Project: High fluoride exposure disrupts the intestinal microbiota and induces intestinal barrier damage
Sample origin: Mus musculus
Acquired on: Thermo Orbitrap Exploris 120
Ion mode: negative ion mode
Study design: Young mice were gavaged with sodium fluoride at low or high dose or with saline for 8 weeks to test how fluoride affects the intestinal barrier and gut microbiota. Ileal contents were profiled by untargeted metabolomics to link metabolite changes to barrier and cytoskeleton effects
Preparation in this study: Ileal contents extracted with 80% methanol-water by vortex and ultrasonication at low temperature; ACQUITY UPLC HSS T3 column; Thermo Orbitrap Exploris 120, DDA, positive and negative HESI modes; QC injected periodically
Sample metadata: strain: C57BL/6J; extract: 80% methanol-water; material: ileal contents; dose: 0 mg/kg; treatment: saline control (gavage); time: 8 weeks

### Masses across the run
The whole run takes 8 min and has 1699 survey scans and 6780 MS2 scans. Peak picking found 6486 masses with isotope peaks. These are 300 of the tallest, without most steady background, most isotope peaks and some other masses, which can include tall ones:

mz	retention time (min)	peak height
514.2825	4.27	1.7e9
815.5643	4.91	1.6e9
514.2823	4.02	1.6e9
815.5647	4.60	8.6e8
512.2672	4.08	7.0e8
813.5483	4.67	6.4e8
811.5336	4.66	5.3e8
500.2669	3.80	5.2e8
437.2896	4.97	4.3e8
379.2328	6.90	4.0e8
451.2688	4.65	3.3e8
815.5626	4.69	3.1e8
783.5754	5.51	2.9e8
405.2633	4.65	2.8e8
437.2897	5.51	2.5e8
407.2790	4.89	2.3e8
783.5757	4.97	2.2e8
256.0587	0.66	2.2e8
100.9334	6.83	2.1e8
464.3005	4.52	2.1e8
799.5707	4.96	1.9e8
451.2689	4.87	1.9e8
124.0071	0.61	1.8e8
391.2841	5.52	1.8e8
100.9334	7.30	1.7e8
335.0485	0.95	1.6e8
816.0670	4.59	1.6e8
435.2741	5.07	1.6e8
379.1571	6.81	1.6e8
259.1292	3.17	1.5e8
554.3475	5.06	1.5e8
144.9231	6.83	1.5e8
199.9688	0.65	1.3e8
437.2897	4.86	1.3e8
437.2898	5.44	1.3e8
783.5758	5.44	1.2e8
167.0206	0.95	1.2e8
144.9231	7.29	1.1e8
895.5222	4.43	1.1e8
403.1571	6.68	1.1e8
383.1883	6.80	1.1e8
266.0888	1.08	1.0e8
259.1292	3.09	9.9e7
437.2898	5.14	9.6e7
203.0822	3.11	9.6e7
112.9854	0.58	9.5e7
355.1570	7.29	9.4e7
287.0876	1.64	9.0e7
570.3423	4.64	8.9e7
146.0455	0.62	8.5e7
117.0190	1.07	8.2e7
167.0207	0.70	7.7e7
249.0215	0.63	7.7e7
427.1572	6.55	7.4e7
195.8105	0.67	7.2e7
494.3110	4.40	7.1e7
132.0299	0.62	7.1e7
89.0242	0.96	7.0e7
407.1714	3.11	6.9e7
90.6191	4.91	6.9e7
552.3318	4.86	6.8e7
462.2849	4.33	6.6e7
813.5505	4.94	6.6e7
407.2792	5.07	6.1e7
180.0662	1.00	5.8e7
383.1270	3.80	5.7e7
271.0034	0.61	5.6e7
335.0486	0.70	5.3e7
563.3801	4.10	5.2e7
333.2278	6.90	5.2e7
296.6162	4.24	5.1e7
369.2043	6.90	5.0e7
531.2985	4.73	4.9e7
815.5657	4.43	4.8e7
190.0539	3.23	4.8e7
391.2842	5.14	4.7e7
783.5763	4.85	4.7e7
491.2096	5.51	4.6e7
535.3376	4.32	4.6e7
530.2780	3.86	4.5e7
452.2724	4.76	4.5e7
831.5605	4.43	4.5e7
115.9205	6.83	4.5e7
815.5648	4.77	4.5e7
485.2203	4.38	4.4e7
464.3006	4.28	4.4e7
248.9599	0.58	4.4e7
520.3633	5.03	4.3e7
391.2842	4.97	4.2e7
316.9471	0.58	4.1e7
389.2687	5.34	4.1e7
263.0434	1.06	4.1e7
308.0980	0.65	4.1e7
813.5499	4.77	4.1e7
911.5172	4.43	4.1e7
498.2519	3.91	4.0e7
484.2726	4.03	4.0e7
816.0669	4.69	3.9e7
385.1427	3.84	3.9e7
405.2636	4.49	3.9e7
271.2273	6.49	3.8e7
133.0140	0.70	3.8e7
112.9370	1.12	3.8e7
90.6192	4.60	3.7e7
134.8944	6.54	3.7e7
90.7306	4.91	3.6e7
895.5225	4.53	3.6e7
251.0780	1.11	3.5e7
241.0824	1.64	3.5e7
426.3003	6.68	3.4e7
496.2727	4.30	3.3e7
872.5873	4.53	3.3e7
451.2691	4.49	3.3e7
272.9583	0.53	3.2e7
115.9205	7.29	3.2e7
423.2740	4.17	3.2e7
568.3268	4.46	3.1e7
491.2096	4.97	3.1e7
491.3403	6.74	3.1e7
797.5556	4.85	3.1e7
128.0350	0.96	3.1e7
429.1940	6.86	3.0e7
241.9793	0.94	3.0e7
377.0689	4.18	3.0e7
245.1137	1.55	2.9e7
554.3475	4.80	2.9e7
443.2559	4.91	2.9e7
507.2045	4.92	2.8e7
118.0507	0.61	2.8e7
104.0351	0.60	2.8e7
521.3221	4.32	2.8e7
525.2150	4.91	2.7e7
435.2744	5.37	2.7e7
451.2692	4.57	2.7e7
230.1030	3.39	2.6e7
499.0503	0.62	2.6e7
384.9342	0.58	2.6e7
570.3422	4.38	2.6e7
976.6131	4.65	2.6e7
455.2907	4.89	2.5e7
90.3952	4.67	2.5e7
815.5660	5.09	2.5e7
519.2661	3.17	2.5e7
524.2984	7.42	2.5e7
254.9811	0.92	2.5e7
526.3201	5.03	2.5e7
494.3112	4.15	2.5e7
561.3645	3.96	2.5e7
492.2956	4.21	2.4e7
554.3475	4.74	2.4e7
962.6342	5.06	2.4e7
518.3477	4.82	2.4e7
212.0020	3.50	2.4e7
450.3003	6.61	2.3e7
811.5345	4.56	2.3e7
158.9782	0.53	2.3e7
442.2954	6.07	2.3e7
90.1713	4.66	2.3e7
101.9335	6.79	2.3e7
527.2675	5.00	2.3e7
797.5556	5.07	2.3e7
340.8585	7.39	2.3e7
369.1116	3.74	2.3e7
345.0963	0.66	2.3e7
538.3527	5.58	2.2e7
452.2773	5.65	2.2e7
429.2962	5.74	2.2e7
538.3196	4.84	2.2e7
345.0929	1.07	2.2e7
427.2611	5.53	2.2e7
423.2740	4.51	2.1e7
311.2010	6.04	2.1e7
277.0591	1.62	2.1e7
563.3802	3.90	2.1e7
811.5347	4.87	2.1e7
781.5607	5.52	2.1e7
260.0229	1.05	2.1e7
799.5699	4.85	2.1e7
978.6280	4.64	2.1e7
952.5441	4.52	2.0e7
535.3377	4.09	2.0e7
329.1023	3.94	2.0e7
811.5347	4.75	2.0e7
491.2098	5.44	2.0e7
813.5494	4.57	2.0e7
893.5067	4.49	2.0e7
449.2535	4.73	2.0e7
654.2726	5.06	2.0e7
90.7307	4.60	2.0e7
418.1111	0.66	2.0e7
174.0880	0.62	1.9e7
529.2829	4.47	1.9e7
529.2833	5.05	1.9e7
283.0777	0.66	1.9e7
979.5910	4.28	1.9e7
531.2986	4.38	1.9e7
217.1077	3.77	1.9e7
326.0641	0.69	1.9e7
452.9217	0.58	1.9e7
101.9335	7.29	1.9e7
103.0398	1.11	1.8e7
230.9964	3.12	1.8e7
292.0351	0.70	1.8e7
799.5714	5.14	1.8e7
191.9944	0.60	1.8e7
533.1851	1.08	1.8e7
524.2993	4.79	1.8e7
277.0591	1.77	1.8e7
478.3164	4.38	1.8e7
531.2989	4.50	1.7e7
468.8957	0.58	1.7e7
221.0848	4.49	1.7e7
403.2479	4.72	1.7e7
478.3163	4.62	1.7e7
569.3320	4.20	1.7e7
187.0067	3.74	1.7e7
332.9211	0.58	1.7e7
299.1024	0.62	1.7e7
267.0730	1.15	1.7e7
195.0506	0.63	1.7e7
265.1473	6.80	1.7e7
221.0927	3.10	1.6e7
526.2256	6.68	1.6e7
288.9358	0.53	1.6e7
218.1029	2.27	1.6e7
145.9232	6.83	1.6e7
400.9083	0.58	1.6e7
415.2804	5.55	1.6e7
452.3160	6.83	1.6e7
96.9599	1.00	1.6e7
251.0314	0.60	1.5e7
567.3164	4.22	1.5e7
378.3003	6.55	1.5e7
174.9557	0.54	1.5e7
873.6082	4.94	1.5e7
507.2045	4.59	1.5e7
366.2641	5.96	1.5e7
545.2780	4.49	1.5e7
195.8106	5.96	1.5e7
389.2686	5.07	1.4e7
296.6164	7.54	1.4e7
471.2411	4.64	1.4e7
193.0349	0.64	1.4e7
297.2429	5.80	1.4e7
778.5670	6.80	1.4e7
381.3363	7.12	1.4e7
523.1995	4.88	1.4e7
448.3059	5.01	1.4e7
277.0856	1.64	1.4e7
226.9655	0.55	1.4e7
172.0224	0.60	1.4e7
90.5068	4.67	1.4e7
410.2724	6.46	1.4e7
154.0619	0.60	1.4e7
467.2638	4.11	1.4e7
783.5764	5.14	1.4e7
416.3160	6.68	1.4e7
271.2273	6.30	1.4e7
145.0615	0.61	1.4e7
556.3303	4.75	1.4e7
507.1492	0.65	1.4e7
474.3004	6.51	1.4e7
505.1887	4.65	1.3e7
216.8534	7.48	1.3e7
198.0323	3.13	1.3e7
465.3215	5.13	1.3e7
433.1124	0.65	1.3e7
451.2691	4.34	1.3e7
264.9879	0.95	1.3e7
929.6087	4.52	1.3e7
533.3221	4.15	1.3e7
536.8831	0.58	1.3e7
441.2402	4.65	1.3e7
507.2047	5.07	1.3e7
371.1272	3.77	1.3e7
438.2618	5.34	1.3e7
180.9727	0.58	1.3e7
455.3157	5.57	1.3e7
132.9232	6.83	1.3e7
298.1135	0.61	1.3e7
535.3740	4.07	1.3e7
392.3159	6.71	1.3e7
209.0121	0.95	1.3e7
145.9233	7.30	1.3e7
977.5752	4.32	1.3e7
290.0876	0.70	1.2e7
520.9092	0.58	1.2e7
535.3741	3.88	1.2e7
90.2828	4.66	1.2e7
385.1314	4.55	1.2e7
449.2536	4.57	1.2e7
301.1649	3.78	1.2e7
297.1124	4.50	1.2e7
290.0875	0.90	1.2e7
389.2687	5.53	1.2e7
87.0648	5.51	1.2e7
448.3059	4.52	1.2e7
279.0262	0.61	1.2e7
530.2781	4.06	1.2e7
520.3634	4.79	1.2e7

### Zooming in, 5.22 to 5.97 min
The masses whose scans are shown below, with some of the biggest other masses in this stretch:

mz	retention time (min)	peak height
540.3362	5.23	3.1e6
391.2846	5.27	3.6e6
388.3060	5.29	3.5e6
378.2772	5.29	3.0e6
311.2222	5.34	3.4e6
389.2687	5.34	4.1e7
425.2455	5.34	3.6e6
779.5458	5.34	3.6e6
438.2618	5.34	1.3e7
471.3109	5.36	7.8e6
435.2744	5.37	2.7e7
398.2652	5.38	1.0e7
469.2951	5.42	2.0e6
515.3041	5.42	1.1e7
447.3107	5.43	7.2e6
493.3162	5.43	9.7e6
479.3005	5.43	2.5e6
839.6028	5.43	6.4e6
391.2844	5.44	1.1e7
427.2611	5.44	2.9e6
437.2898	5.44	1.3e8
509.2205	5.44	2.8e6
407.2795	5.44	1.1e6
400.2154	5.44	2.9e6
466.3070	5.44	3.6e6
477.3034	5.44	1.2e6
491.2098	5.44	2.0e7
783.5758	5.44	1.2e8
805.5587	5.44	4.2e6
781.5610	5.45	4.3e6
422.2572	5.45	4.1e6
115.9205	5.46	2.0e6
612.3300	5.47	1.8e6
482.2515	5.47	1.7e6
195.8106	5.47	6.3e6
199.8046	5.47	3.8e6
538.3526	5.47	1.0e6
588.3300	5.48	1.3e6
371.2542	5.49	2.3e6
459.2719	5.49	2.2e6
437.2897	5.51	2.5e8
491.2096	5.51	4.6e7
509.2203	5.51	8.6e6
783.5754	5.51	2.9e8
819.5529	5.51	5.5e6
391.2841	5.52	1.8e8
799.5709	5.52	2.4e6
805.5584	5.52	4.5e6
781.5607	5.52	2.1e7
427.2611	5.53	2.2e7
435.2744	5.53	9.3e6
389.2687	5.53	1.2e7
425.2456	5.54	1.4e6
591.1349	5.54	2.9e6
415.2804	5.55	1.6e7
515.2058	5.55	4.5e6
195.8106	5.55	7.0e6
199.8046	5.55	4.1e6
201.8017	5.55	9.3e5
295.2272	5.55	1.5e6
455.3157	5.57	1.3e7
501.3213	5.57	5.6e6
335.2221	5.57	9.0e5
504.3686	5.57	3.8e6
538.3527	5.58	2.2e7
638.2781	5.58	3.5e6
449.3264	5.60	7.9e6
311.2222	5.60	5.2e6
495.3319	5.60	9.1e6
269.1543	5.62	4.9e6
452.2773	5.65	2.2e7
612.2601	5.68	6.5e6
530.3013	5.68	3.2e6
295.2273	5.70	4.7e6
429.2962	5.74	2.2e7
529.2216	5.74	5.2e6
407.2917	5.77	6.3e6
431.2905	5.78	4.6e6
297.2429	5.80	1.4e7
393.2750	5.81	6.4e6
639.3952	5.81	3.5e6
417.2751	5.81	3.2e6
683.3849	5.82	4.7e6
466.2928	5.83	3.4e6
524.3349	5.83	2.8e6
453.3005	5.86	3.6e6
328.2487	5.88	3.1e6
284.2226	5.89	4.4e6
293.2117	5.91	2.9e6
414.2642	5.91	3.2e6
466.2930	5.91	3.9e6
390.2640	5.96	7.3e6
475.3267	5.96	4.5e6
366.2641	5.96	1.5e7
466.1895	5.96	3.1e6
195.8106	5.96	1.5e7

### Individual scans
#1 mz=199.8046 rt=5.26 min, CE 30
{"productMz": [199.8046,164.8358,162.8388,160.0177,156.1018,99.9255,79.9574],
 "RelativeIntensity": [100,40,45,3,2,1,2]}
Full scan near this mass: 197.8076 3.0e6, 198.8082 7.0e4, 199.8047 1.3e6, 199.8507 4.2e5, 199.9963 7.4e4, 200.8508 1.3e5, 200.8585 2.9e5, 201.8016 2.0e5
Reads as inorganic or metal-containing ion. A better scan would help confirm this. Estimated probability 0.78.

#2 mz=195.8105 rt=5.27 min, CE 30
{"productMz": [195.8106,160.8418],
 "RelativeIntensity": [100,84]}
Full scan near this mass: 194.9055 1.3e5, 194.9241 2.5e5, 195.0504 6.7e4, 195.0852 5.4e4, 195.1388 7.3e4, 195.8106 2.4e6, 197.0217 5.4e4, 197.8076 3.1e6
Reads as inorganic or metal-containing ion. A better scan would help confirm this. Estimated probability 0.67.

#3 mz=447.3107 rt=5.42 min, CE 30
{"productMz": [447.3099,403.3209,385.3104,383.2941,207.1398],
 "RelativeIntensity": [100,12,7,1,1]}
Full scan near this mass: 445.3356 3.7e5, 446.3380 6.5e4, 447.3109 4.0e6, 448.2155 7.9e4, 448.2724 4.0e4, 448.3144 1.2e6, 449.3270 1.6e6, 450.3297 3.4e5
The ion is C27H43O5-. Estimated probability 1.00. Likely class: Steroids and steroid derivatives.
Annotated peaks: 447.3099: C27H43O5- precursor | 403.3209: C26H43O3- (loss of CO2) | 385.3104: C26H41O2- (loss of CH2O3) | 383.2941: C26H39O2- (loss of CH2O2 + H2O)

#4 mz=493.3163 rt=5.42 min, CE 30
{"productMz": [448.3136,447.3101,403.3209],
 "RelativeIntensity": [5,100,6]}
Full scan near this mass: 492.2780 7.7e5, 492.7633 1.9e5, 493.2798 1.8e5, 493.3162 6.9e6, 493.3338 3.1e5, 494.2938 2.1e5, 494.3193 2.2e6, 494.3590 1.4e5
The ion is C28H45O7-. Estimated probability 0.96. Likely class: Steroids and steroid derivatives.
Annotated peaks: 447.3101: C27H43O5- (loss of CH2O2) | 403.3209: C26H43O3- (loss of C2H2O4)

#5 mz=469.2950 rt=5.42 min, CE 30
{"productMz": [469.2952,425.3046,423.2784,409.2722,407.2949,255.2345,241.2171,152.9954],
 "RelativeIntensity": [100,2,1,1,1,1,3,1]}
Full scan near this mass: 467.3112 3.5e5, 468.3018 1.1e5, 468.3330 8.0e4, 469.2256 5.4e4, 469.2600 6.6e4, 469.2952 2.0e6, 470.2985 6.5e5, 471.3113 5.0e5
The ion is C29H41O5-. Estimated probability 0.99.
Annotated peaks: 469.2952: C29H41O5- precursor | 425.3046: C28H41O3- (loss of CO2) | 407.2949: C28H39O2- (loss of CH2O3) | 241.2171: C15H29O2-

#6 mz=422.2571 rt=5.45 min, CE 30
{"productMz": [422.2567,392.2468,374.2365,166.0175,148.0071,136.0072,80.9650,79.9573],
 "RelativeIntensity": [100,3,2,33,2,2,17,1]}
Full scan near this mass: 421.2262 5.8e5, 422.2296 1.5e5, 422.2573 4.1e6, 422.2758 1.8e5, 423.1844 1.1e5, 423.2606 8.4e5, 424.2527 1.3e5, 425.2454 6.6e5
Likely formula C20H41NO6S ([M-H]-, ion C20H40NO6S-). Estimated probability 0.97.
Annotated peaks: 422.2567: C20H40NO6S- precursor | 392.2468: C19H38NO5S- (loss of CH2O) | 374.2365: C19H36NO4S- (loss of CH4O2) | 166.0175: C4H8NO4S- | 148.0071: C4H6NO3S- | 136.0072: C3H6NO3S- | 80.9650: HO3S-

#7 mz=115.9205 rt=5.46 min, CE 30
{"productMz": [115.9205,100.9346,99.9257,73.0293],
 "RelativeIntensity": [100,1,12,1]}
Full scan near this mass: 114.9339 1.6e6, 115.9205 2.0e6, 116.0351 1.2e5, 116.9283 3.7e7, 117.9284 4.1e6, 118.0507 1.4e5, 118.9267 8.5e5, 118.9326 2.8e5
Reads as inorganic or metal-containing ion. A better scan would help confirm this. Estimated probability 0.78.

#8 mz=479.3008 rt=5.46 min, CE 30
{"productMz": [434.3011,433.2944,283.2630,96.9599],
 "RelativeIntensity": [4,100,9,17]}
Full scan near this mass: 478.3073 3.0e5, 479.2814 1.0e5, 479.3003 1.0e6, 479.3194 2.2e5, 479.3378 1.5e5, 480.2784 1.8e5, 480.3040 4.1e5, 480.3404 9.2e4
The ion is C27H43O7-. Estimated probability 0.97. Likely class: Steroids and steroid derivatives.
Annotated peaks: 433.2944: C26H41O5- (loss of CH2O2) | 283.2630: C18H35O2- (loss of C9H8O5)

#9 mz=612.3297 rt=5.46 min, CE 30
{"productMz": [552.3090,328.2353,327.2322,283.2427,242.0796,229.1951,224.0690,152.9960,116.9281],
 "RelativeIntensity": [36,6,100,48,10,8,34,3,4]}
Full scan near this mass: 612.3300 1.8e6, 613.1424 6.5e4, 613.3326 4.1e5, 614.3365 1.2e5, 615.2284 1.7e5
Level 3: LPC 22:6 | C30H50NO7P | [M+HCOO]-.
Annotated peaks: 552.3090: C29H47NO7P- (loss of C2H4O2) | 327.2322: C22H31O2- | 283.2427: C21H31- | 242.0796: C7H17NO6P- | 229.1951: C17H25- | 224.0690: C7H15NO5P-

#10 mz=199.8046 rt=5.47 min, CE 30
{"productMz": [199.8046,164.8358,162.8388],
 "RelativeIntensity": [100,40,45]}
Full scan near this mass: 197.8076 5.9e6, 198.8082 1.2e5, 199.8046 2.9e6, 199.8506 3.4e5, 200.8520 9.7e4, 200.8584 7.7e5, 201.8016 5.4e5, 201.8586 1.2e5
Reads as inorganic or metal-containing ion. A better scan would help confirm this. Estimated probability 0.78.

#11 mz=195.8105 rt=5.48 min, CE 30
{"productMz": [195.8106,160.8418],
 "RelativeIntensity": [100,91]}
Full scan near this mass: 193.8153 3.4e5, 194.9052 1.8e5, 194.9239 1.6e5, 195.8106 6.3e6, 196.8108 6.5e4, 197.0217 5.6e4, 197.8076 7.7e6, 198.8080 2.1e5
Reads as inorganic or metal-containing ion. A better scan would help confirm this. Estimated probability 0.72.

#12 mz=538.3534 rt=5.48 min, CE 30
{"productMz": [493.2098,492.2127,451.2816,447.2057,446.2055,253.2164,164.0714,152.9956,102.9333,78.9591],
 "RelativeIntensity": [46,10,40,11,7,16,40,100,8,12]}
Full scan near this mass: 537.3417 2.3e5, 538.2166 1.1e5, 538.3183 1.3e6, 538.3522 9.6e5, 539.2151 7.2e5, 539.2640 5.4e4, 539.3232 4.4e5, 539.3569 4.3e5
The ion is C33H48NO5-. A better scan would help confirm this. The spectrum may be mixed.

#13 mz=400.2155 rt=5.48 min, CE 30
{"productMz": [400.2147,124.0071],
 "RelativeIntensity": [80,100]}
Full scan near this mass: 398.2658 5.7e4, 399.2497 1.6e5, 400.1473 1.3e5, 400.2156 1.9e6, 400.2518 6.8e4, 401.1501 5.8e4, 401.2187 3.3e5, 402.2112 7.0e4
Ion formula probably C20H34NO5S-. Estimated probability 0.78. Likely class: Fatty Acyls.
Annotated peaks: 400.2147: C20H34NO5S- precursor | 124.0071: C2H6NO3S-

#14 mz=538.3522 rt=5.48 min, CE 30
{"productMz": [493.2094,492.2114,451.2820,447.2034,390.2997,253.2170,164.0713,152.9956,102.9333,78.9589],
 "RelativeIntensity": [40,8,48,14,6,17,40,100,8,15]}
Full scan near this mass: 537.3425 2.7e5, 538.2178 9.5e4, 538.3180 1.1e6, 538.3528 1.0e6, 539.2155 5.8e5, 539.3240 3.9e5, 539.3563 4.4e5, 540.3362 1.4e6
The ion is C33H48NO5-. A better scan would help confirm this. The spectrum may be mixed.

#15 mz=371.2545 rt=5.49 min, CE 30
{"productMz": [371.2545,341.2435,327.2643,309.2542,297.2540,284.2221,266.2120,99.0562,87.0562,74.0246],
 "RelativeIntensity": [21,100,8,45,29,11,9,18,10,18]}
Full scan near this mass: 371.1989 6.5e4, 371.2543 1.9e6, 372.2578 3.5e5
The ion is C19H35N2O5-. Estimated probability 1.00. Likely class: Carboxylic acids and derivatives.
Annotated peaks: 371.2545: C19H35N2O5- precursor | 341.2435: C18H33N2O4- (loss of CH2O) | 327.2643: C18H35N2O3- (loss of CO2) | 309.2542: C18H33N2O2- (loss of CH2O3) | 297.2540: C17H33N2O2- (loss of C2H2O3) | 284.2221: C16H30NO3- (loss of C3H5NO2) | 266.2120: C16H28NO2- (loss of C3H7NO3) | 99.0562: C4H7N2O- | 87.0562: C3H7N2O- | 74.0246: C2H4NO2-

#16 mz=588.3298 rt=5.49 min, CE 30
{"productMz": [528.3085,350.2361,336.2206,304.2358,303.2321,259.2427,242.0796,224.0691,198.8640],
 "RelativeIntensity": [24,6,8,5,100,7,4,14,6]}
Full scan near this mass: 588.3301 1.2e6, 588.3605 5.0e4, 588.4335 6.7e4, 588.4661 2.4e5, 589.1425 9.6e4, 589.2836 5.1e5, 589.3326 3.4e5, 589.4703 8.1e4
Level 3: LPC 20:4 | C28H50NO7P | [M+HCOO]-. Double-bond position and branching are not determined.
Annotated peaks: 528.3085: C27H47NO7P- (loss of C2H4O2) | 303.2321: C20H31O2- | 259.2427: C19H31- | 242.0796: C7H17NO6P- | 224.0691: C7H15NO5P-

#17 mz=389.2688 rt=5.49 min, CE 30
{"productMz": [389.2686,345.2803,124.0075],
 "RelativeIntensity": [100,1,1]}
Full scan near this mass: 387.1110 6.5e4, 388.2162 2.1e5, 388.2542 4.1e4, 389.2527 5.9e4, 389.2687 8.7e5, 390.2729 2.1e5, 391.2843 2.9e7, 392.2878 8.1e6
The ion is C24H37O4-.

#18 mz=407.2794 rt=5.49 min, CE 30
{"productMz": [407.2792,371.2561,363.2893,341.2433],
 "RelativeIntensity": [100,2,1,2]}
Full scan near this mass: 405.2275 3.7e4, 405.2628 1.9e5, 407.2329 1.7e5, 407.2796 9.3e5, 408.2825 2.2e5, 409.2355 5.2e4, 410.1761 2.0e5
The ion is C24H39O5-. A better scan would help confirm this.

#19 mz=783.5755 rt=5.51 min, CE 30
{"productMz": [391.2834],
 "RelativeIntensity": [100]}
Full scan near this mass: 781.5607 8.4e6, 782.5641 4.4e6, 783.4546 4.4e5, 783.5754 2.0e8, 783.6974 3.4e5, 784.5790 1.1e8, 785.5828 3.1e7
The ion is C48H79O8-. Estimated probability 0.98. Likely class: Steroids and steroid derivatives.
Annotated peaks: 391.2834: C24H39O4-

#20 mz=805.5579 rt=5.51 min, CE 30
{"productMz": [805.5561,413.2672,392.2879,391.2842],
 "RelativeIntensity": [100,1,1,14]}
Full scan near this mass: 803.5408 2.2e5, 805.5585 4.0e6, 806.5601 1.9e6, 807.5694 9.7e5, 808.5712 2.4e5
Elutes with scan 19, and together they fit one molecule, C48H80O8, as [M-H]- there and [M+Na-2H]- here. So this ion is probably C48H78NaO8-.
Annotated peaks: 805.5561: C48H78NaO8- precursor | 413.2672: C24H38NaO4- | 391.2842: C24H39O4-

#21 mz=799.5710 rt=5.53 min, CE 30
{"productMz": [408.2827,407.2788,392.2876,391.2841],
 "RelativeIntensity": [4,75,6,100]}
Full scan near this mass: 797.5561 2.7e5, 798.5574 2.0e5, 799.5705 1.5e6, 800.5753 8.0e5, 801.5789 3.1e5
Ion formula probably C48H79O9-. Estimated probability 0.58.
Annotated peaks: 407.2788: C24H39O5- | 391.2841: C24H39O4-

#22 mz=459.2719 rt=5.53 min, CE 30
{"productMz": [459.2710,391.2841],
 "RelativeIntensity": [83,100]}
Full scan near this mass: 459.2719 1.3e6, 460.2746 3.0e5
The ion is C25H40NaO6-. Another ion of the same compound would help confirm this. Estimated probability 0.98.
Annotated peaks: 459.2710: C25H40NaO6- precursor | 391.2841: C24H39O4- (loss of CHNaO2)

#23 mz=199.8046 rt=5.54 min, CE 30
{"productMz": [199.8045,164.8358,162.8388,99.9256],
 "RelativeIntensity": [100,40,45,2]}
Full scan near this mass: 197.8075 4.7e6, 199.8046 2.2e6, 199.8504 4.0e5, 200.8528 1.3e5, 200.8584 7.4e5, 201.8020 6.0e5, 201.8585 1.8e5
Reads as inorganic or metal-containing ion. A better scan would help confirm this. Estimated probability 0.78.

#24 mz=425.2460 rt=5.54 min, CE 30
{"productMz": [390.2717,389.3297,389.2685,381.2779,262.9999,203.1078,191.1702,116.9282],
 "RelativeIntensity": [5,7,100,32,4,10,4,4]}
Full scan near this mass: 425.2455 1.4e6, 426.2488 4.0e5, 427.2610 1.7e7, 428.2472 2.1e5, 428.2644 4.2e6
Comes out with scan 17, and the two masses fit one molecule, C24H38O4, as [M-H]- there and [M+Cl]- here. Tentatively 7alpha-hydroxy-3-oxo-5beta-cholan-24-oate, CC(CCC(=O)O)C1CCC2C3C(O)CC4CC(=O)CCC4(C)C3CCC12C or a related isomer (C24H38O4, [M+Cl]-). Estimated probability 0.65. Likely class: Steroids and steroid derivatives.
Annotated peaks: 389.2685: C24H37O4- (loss of HCl) | 203.1078: C13H15O2-

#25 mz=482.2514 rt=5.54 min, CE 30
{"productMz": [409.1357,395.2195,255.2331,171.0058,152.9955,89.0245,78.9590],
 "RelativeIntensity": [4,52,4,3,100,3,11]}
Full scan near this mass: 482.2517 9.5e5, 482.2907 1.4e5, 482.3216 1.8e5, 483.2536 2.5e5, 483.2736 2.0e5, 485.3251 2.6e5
A weak lead: LPS 15:0, C21H42NO9P, [M-H]-. Estimated probability 0.54.
Annotated peaks: 395.2195: C18H36O7P- (loss of C3H5NO2) | 255.2331: C16H31O2- | 152.9955: C3H6O5P- | 78.9590: O3P-

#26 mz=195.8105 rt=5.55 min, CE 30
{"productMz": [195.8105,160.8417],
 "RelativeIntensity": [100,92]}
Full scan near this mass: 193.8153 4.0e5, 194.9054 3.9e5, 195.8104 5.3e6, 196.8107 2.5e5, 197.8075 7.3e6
Reads as inorganic or metal-containing ion. Estimated probability 0.80.

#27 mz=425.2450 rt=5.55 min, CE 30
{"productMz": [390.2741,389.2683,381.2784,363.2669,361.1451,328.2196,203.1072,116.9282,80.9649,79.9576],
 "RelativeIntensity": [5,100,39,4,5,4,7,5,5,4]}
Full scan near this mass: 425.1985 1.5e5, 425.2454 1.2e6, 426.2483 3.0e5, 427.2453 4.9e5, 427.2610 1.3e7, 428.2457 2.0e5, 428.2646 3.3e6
Comes out with scan 17, and together they fit one molecule, C24H38O4, as [M-H]- there and [M+Cl]- here. Tentatively 7alpha-hydroxy-3-oxo-5beta-cholan-24-oate, CC(CCC(=O)O)C1CCC2C3C(O)CC4CC(=O)CCC4(C)C3CCC12C or a related isomer (C24H38O4, [M+Cl]-). Estimated probability 0.65. Likely class: Steroids and steroid derivatives.
Annotated peaks: 389.2683: C24H37O4- (loss of HCl) | 203.1072: C13H15O2-

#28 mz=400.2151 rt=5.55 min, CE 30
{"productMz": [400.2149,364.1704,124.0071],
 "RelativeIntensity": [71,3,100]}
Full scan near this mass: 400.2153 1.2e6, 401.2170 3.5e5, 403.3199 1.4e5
Ion formula probably C20H34NO5S-. Estimated probability 0.78. Likely class: Fatty Acyls.
Annotated peaks: 400.2149: C20H34NO5S- precursor | 124.0071: C2H6NO3S-

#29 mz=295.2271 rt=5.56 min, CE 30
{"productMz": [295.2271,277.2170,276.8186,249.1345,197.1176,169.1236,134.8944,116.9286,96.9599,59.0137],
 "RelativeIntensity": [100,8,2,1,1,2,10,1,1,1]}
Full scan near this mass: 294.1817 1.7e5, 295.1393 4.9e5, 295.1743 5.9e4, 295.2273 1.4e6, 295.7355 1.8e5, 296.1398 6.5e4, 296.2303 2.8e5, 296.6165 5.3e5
The ion is C18H31O3-.

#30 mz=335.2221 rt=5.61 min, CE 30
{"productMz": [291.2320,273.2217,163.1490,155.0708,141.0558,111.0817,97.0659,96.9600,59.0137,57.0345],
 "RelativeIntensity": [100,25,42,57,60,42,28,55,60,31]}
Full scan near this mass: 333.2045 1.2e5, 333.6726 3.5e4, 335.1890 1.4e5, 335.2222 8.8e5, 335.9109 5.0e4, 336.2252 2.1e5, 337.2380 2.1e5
A weak lead: FA 20:4;O2, C20H32O4, [M-H]-. Estimated probability 0.66.
Annotated peaks: 291.2320: C19H31O2- (loss of CO2) | 273.2217: C19H29O- (loss of CH2O3) | 163.1490: C12H19- (loss of C8H12O4) | 155.0708: C8H11O3- (loss of C12H20O) | 141.0558: C7H9O3- (loss of C13H22O) | 111.0817: C7H11O- | 97.0659: C6H9O- | 59.0137: C2H3O2- | 57.0345: C3H5O-

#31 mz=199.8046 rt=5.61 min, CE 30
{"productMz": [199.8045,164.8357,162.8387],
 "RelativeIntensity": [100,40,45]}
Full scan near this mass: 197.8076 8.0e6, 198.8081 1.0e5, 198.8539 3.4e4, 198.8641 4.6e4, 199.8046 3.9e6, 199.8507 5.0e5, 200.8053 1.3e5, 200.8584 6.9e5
Reads as inorganic or metal-containing ion. A better scan would help confirm this. Estimated probability 0.78.

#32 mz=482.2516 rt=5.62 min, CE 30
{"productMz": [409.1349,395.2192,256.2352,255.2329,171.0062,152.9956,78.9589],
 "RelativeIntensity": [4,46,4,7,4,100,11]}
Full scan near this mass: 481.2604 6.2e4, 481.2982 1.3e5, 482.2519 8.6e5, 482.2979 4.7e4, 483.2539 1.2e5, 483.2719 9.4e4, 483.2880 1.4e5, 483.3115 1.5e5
A weak lead: LPS 15:0, C21H42NO9P, [M-H]-. Estimated probability 0.54.
Annotated peaks: 395.2192: C18H36O7P- (loss of C3H5NO2) | 255.2329: C16H31O2- | 152.9956: C3H6O5P- | 78.9589: O3P-

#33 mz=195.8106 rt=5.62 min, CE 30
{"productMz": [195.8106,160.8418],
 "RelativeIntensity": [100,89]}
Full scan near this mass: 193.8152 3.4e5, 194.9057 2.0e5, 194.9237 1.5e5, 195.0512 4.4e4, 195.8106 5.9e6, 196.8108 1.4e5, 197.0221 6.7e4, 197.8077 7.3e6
Reads as inorganic or metal-containing ion. A better scan would help confirm this. Estimated probability 0.72.

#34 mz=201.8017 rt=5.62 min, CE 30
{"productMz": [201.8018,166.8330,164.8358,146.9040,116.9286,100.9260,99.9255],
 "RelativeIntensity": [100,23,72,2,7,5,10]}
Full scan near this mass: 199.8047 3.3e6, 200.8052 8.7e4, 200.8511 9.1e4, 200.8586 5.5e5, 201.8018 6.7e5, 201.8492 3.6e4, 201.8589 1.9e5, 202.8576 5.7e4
Reads as inorganic or metal-containing ion. Estimated probability 0.80.

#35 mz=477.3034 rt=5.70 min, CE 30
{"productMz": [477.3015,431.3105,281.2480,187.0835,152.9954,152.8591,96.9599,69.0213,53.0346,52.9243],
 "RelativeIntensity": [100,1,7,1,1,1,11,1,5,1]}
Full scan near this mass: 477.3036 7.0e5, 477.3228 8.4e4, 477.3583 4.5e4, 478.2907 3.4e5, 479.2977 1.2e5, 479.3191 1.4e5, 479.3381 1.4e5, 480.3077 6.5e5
Ion formula probably C28H43O6-. The selected precursor is its M+2 isotope peak.

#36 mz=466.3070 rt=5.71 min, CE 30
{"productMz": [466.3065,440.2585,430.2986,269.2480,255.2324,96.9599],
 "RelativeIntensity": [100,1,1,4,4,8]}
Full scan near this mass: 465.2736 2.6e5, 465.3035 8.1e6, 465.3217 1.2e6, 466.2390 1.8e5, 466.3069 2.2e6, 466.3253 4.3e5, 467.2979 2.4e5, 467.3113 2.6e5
[M-H]- of C27H46O4S: cholesterol sulfate, CC(C)CCCC(C)C1CCC2C3CC=C4CC(OS(=O)(=O)O)CCC4(C)C3CCC12C, or an isomer much like it. Estimated probability 0.90. Likely class: Steroids and steroid derivatives. The selected precursor is its M+1 isotope peak.

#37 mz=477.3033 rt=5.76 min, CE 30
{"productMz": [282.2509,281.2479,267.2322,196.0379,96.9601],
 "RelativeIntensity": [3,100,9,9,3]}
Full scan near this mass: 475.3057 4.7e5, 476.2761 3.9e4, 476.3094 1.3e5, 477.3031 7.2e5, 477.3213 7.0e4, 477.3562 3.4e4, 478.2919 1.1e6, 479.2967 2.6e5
Ion formula probably C28H43O6-. The selected precursor is its M+2 isotope peak. Estimated probability 0.55.

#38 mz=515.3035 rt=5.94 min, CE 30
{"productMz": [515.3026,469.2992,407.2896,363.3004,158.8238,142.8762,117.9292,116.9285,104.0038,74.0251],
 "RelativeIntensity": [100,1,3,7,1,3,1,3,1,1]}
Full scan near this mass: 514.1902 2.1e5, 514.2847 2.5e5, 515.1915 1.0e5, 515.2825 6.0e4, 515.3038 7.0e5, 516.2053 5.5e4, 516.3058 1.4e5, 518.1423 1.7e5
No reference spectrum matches. No formula scored well. Neutral losses: CH2O2 to 469.2992.

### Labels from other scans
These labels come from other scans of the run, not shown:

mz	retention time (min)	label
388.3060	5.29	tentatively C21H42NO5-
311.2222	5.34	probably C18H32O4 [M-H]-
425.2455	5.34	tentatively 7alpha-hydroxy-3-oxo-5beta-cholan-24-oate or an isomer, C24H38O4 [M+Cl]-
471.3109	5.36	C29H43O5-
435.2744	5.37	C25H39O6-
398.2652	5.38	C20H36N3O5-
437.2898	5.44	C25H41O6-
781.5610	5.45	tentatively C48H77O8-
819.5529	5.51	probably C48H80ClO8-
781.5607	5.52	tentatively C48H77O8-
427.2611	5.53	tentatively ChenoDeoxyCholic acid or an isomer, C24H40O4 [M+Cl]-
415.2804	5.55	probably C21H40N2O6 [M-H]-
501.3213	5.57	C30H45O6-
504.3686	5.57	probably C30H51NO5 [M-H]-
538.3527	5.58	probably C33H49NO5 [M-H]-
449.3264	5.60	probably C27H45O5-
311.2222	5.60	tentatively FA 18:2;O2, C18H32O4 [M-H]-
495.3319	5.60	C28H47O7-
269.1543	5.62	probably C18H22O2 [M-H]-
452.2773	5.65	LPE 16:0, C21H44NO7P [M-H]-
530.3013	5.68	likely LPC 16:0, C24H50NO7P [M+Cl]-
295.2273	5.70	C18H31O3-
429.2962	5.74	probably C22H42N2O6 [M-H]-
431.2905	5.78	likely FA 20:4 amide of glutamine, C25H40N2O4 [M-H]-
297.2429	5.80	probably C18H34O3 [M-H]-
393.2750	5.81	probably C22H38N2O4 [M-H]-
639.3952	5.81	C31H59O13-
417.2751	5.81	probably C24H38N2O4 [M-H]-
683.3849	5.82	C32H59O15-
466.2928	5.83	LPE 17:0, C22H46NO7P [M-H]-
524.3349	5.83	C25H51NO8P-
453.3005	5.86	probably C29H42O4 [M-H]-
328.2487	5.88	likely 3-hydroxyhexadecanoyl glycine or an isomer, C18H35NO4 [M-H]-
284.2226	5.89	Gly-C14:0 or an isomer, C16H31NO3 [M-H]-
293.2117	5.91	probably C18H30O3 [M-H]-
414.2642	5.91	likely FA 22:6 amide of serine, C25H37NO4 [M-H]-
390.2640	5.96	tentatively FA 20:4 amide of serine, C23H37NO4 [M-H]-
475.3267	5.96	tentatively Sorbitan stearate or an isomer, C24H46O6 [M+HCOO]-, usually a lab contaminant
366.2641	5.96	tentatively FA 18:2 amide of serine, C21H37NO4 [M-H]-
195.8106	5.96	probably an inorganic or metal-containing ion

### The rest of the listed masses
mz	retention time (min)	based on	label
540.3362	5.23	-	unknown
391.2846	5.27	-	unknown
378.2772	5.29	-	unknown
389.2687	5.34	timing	probably [M-H]- of the molecule that gives 425.2455 (tentatively 7alpha-hydroxy-3-oxo-5beta-cholan-24-oate or an isomer)
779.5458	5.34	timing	probably [2M-H]- of the molecule that gives 425.2455 (tentatively 7alpha-hydroxy-3-oxo-5beta-cholan-24-oate or an isomer)
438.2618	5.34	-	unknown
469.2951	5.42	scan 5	C29H41O5-
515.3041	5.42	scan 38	unknown
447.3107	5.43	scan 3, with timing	C27H43O5-, probably an in-source fragment of the molecule that gives 493.3162 (C28H45O7-)
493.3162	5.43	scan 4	C28H45O7-
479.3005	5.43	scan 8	C27H43O7-
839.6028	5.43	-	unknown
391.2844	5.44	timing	probably [M-H]- of the molecule that gives 437.2898 (C24H40O4)
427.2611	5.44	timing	probably [M+Cl]- of the molecule that gives 437.2898 (C24H40O4)
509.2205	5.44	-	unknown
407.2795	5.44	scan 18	probably C24H39O5-
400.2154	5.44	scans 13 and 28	tentatively C20H34NO5S-
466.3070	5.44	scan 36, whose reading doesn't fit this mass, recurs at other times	unknown (perhaps background, or a peak's tail)
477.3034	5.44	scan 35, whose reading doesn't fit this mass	unknown
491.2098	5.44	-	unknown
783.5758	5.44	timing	probably [2M-H]- of the molecule that gives 437.2898 (C24H40O4)
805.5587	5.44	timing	probably [2M+Na-2H]- of the molecule that gives 437.2898 (C24H40O4)
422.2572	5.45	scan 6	probably C20H41NO6S [M-H]-
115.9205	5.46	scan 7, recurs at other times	probably an inorganic or metal-containing ion (perhaps background, or a peak's tail)
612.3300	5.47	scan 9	LPC 22:6, C30H50NO7P [M+HCOO]-
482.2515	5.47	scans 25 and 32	tentatively LPS 15:0, C21H42NO9P [M-H]-
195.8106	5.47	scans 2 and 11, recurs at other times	probably an inorganic or metal-containing ion (perhaps background, or a peak's tail)
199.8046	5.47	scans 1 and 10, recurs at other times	probably an inorganic or metal-containing ion (perhaps background, or a peak's tail)
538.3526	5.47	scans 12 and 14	probably C33H48NO5- (the spectrum may be mixed)
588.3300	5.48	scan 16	LPC 20:4, C28H50NO7P [M+HCOO]-
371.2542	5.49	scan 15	C19H35N2O5-
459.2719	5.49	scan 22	probably C25H40NaO6-
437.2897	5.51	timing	probably [M+HCOO]- of the molecule that gives 427.2611 (tentatively ChenoDeoxyCholic acid or an isomer)
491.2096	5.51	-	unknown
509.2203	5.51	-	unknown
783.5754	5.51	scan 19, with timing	probably [2M-H]- of the molecule that gives 427.2611 (tentatively ChenoDeoxyCholic acid or an isomer)
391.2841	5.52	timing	probably [M-H]- of the molecule that gives 427.2611 (tentatively ChenoDeoxyCholic acid or an isomer)
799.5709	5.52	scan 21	tentatively C48H79O9-
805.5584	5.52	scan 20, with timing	probably [2M+Na-2H]- of the molecule that gives 427.2611 (tentatively ChenoDeoxyCholic acid or an isomer)
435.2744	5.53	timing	probably [M+HCOO]- of the molecule that gives 425.2456 (tentatively 7alpha-hydroxy-3-oxo-5beta-cholan-24-oate or an isomer)
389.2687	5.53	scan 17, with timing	probably [M-H]- of the molecule that gives 425.2456 (tentatively 7alpha-hydroxy-3-oxo-5beta-cholan-24-oate or an isomer)
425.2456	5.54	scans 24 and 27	tentatively 7alpha-hydroxy-3-oxo-5beta-cholan-24-oate or an isomer, C24H38O4 [M+Cl]-
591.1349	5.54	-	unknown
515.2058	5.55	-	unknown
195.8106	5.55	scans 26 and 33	probably an inorganic or metal-containing ion
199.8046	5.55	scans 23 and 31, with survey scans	probably an isotope peak of 197.8076
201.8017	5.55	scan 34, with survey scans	probably an isotope peak of 199.8046
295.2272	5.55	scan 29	probably C18H31O3-
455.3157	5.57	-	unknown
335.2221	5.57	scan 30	tentatively FA 20:4;O2, C20H32O4 [M-H]-
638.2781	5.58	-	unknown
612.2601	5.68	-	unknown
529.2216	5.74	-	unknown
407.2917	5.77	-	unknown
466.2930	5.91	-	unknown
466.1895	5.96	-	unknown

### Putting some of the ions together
- At 5.34 min, 3 masses probably come from one molecule, tentatively 7alpha-hydroxy-3-oxo-5beta-cholan-24-oate or an isomer (C24H38O4): 425.2455 [M+Cl]-, 389.2687 [M-H]- and 779.5458 [2M-H]-.
- At 5.44 min, 5 masses probably come from one molecule, C24H40O4: 437.2898 [M+HCOO]-, 391.2844 [M-H]-, 427.2611 [M+Cl]-, 783.5758 [2M-H]- and 805.5587 [2M+Na-2H]-.
- At 5.53 min, 5 masses probably come from one molecule, tentatively ChenoDeoxyCholic acid or an isomer (C24H40O4): 427.2611 [M+Cl]-, 391.2841 [M-H]-, 437.2897 [M+HCOO]-, 783.5754 [2M-H]- and 805.5584 [2M+Na-2H]-.
- At 5.54 min, 3 masses probably come from one molecule, tentatively 7alpha-hydroxy-3-oxo-5beta-cholan-24-oate or an isomer (C24H38O4): 425.2456 [M+Cl]-, 389.2687 [M-H]- and 435.2744 [M+HCOO]-.